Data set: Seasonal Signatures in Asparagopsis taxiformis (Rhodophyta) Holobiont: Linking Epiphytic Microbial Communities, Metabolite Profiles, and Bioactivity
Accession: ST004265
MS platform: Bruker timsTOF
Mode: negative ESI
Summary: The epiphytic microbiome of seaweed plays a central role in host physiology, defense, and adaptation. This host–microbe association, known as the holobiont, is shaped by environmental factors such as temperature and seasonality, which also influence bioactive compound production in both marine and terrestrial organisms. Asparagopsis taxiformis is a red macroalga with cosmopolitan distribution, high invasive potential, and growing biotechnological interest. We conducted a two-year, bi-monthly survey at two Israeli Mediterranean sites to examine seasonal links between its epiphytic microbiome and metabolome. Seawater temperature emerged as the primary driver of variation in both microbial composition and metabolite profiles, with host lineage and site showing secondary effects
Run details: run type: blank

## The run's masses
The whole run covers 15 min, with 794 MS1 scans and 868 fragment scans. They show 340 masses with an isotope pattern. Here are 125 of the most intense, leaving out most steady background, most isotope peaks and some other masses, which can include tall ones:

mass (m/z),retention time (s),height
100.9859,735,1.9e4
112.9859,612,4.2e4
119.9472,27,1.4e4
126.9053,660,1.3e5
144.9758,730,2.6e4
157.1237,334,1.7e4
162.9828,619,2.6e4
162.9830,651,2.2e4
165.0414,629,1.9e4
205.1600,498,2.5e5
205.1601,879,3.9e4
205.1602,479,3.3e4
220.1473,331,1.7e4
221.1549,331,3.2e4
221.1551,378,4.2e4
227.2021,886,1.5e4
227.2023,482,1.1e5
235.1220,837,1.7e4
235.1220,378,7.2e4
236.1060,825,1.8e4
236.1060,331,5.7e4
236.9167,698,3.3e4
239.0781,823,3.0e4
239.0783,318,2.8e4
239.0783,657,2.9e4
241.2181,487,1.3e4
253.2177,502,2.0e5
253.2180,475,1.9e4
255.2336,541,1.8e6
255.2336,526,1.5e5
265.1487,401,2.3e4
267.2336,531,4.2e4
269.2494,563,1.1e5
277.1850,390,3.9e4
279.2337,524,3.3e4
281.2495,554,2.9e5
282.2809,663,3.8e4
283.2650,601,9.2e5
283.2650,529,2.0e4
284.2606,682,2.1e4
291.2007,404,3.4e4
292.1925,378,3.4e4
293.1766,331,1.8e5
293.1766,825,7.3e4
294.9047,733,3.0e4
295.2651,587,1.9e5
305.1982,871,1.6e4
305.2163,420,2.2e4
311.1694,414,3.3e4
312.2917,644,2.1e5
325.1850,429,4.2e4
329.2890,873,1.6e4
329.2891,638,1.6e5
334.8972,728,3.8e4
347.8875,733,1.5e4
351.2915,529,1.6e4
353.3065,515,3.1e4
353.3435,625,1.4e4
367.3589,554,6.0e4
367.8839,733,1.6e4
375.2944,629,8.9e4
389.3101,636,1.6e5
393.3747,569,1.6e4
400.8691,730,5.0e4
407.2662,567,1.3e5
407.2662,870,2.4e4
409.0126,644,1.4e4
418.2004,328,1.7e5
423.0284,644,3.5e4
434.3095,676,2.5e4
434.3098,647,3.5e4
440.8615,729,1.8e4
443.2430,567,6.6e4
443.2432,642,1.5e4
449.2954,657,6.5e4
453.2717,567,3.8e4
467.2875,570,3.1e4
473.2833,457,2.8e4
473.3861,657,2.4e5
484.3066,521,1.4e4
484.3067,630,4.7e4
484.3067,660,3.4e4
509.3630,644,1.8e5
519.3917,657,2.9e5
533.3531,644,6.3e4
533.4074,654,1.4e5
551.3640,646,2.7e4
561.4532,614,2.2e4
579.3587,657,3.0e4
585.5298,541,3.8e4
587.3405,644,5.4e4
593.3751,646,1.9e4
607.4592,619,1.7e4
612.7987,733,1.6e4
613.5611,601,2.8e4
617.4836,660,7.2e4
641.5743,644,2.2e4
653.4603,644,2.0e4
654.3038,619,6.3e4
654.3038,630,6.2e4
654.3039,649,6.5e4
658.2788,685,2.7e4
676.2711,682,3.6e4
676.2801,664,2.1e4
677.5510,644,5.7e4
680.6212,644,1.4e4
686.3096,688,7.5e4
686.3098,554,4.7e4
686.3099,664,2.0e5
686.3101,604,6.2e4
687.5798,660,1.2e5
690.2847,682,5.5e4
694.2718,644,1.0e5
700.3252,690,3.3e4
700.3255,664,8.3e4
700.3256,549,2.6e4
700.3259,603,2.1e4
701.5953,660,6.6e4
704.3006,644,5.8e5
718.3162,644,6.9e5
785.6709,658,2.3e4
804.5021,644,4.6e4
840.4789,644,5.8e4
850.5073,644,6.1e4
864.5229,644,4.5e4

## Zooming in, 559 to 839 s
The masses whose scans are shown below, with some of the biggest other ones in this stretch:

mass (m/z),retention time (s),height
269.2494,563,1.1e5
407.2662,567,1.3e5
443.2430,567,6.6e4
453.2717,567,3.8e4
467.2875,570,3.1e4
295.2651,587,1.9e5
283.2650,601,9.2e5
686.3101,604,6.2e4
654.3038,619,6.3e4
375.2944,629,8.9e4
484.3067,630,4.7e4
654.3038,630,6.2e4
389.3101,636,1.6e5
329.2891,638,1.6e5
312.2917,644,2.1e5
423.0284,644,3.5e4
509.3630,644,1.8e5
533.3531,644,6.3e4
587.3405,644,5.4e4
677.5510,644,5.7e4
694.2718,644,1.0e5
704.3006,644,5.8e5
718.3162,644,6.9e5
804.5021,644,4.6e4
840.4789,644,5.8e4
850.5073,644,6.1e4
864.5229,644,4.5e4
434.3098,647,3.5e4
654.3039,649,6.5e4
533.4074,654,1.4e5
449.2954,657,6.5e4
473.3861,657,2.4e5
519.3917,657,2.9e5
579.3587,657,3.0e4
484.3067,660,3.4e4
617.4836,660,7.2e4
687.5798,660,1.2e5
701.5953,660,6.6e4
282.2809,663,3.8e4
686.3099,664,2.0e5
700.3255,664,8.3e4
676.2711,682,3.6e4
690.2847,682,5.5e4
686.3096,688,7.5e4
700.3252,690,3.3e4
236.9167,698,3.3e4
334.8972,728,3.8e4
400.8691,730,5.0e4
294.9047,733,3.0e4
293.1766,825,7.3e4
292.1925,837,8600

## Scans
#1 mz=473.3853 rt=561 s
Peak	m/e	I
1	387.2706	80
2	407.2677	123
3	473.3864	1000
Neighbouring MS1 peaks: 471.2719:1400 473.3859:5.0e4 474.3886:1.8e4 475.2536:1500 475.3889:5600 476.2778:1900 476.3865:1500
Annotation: Tentative composition C27H53O6-. This ion alone may not settle the call.

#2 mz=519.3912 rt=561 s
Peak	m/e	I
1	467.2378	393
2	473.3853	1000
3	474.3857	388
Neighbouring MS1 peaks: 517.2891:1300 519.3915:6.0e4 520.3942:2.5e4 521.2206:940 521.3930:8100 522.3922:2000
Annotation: Tentative composition C28H55O8-. Confidence 0.67.
Peaks:
- m/z 473.3853 C27H53O6- (CH2O2 lost)

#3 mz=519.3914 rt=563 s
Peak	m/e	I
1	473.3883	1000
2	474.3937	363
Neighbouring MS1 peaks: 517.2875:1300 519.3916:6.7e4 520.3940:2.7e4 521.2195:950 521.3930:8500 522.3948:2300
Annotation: The ion is C28H55O8-. A better scan would help confirm this.

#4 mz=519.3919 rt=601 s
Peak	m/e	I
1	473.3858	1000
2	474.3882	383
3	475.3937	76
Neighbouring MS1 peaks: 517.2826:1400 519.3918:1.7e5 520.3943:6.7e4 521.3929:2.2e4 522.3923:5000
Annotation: Tentative composition C28H55O8-. Confidence 0.72.
Peaks:
- m/z 473.3858 C27H53O6- (CH2O2 lost)

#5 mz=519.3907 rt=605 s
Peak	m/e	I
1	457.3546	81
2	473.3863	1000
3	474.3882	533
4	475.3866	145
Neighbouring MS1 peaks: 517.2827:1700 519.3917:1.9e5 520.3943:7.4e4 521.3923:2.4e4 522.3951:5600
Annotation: Tentative composition C28H55O8-. Confidence 0.72.
Peaks:
- m/z 473.3863 C27H53O6- (CH2O2 lost)
- m/z 457.3546 C26H49O6- (C2H6O2 lost)

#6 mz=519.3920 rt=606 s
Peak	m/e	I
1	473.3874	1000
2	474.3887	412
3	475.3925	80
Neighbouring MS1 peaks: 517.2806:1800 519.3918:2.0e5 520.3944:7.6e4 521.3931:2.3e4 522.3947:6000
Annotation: The ion is C28H55O8-. A better scan would help confirm this.

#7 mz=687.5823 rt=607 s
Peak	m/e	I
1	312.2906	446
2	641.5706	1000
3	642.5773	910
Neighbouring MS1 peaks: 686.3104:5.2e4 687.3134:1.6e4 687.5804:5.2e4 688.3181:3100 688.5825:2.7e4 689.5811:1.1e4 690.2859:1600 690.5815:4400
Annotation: Likely inorganic or metal-containing ion. A better scan would help confirm this. Confidence 0.78.

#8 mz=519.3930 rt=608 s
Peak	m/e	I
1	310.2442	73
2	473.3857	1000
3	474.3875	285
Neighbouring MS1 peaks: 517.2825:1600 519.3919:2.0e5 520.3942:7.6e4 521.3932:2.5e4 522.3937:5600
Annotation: The ion is C28H55O8-. A better scan would help confirm this. Confidence 0.91.
Peaks:
- m/z 473.3857 C27H53O6- (CH2O2 lost)

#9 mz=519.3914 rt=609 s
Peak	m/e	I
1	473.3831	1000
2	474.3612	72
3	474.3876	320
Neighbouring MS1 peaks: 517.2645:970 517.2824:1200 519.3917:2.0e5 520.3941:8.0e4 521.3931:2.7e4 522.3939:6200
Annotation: Tentative composition C28H55O8-. Confidence 0.81.
Peaks:
- m/z 473.3831 C27H53O6- (CH2O2 lost)

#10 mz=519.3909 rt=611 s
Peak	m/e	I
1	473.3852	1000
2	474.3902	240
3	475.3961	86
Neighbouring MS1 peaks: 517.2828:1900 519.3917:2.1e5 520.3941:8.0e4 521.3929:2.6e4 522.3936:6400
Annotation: Tentative composition C28H55O8-. Confidence 0.72.
Peaks:
- m/z 473.3852 C27H53O6- (CH2O2 lost)

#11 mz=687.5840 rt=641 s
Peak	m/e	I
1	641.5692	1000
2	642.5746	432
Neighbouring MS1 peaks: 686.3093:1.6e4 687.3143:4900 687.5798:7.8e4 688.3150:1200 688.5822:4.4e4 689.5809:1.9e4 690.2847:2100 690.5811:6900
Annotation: Likely inorganic or metal-containing ion. Confidence 0.80.

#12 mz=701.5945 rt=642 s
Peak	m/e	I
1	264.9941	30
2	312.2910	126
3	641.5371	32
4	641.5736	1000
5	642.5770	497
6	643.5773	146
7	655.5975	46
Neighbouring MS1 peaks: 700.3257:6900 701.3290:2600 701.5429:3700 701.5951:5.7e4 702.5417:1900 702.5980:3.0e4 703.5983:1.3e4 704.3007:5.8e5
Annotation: Tentative composition C41H81O8-. This ion alone may not settle the call. Confidence 0.65.
Peaks:
- m/z 641.5736 C39H77O6- (C2H4O2 lost)

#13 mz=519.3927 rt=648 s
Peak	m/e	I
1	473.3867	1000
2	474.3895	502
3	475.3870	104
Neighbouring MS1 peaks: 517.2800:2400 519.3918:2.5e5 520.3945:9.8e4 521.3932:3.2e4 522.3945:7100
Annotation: Tentative composition C28H55O8-. A better scan would help confirm this. Confidence 0.84.
Peaks:
- m/z 473.3867 C27H53O6- (CH2O2 lost)

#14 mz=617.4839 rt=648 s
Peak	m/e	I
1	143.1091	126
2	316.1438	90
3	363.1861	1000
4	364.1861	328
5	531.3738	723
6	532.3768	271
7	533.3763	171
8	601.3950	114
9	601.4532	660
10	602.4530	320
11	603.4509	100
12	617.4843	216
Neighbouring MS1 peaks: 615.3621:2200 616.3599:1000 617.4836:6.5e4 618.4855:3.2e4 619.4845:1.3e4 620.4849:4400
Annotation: Candidate ion formulas, none certain: C44H61N2- 0.12.

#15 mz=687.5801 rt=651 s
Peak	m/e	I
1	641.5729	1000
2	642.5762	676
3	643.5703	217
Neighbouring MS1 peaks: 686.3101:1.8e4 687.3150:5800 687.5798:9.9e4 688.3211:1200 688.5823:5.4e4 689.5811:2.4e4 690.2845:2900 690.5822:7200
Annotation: Likely inorganic or metal-containing ion. Confidence 0.80.

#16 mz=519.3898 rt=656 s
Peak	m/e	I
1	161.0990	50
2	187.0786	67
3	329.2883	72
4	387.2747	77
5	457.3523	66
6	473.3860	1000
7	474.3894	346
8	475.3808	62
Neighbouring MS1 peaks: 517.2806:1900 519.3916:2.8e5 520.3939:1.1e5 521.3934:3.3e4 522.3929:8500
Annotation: Tentative composition C28H55O8-. A better scan would help confirm this. Confidence 0.70.
Peaks:
- m/z 473.3860 C27H53O6- (CH2O2 lost)
- m/z 457.3523 C26H49O6- (C2H6O2 lost)
- m/z 387.2747 C21H39O6- (C7H16O2 lost)

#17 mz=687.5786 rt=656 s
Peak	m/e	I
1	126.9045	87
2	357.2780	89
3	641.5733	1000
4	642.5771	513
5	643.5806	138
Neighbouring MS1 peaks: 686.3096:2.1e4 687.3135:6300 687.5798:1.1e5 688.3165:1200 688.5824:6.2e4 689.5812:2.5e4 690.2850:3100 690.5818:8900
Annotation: Likely inorganic or metal-containing ion. Confidence 0.80.

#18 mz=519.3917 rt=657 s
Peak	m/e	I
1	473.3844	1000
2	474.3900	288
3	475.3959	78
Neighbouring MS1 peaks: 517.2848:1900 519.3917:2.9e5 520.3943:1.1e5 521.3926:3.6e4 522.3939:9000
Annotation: Tentative composition C28H55O8-. Confidence 0.72.
Peaks:
- m/z 473.3844 C27H53O6- (CH2O2 lost)

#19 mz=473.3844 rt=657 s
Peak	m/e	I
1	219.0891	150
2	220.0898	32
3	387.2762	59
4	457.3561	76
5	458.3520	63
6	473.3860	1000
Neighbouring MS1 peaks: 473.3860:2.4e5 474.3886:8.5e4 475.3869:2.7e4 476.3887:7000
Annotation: This mass peaks at the same time as that of scan 2, which has this ion among its fragments, so it may be a piece broken off in the ion source. Without that clue: Tentative composition C27H53O6-. This ion alone may not settle the call.

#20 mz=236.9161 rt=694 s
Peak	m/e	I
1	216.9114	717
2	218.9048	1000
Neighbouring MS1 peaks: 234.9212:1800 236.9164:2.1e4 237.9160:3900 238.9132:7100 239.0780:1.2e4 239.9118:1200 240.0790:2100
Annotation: Likely inorganic or metal-containing ion. A better scan would help confirm this. Confidence 0.78.

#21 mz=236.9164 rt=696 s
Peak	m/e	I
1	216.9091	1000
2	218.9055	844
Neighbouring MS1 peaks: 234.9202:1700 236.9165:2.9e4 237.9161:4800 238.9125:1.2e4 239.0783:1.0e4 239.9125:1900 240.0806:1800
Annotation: Likely inorganic or metal-containing ion. A better scan would help confirm this. Confidence 0.78.

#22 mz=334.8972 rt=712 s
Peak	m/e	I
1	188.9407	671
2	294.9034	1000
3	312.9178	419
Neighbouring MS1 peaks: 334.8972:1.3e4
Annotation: Likely inorganic or metal-containing ion. Confidence 0.80.

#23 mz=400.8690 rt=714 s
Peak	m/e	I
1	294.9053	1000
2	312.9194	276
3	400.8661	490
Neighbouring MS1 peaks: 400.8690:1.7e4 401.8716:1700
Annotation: Likely inorganic or metal-containing ion. A better scan would help confirm this. Confidence 0.78.

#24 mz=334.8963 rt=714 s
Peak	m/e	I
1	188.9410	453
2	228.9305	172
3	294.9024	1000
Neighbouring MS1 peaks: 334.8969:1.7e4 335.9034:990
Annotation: Likely inorganic or metal-containing ion. Confidence 0.80.

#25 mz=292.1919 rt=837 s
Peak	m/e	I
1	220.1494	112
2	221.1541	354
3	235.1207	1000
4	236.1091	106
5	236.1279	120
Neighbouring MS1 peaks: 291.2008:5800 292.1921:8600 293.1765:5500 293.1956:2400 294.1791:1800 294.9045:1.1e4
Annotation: Ion C17H26NO3-, likely [M-H]- of C17H27NO3; structure open. Confidence 0.98.
Peaks:
- m/z 235.1207 C13H17NO3-•
- m/z 221.1541 C14H21O2- (C3H5NO lost)

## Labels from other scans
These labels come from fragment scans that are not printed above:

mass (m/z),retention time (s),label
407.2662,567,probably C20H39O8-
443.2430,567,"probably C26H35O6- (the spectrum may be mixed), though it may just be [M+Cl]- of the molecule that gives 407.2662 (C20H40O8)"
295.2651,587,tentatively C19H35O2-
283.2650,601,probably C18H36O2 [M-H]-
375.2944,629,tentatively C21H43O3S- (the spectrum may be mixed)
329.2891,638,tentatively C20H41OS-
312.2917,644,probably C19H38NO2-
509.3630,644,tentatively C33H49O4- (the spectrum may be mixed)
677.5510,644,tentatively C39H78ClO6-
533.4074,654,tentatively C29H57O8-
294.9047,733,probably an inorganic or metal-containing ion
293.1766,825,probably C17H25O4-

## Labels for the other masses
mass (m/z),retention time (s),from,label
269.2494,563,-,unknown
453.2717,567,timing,probably [M+HCOO]- of the molecule that gives 407.2662 (C20H40O8)
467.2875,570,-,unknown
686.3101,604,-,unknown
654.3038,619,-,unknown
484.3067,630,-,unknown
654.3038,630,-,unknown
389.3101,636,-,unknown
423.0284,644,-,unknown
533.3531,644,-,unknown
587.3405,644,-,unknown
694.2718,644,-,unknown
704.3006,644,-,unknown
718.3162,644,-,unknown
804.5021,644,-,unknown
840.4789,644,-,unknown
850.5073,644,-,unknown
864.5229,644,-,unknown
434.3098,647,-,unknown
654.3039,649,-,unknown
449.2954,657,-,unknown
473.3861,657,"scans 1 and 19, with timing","C27H53O6-, probably an in-source fragment of the molecule that gives 519.3917 (tentatively C28H55O8-)"
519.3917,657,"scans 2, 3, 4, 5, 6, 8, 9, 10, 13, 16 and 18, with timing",probably [M+HCOO]- of the molecule that gives 533.4074 (tentatively C27H54O6)
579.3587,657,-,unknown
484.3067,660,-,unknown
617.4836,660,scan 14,unknown
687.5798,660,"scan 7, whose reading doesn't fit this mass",unknown
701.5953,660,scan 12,tentatively C41H81O8-
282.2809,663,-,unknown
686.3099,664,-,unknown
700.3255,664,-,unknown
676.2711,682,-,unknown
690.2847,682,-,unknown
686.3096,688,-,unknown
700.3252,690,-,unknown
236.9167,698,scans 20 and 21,probably an inorganic or metal-containing ion
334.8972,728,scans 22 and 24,probably an inorganic or metal-containing ion
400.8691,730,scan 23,probably an inorganic or metal-containing ion
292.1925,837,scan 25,probably C17H27NO3 [M-H]-

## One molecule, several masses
- At 567 s, 2 masses probably come from one molecule, C20H40O8: 407.2662 [M-H]- and 453.2717 [M+HCOO]-.
- At 654 s, 2 masses probably come from one molecule, C27H54O6: 533.4074 [M+CH3COO]- and 519.3917 [M+HCOO]-.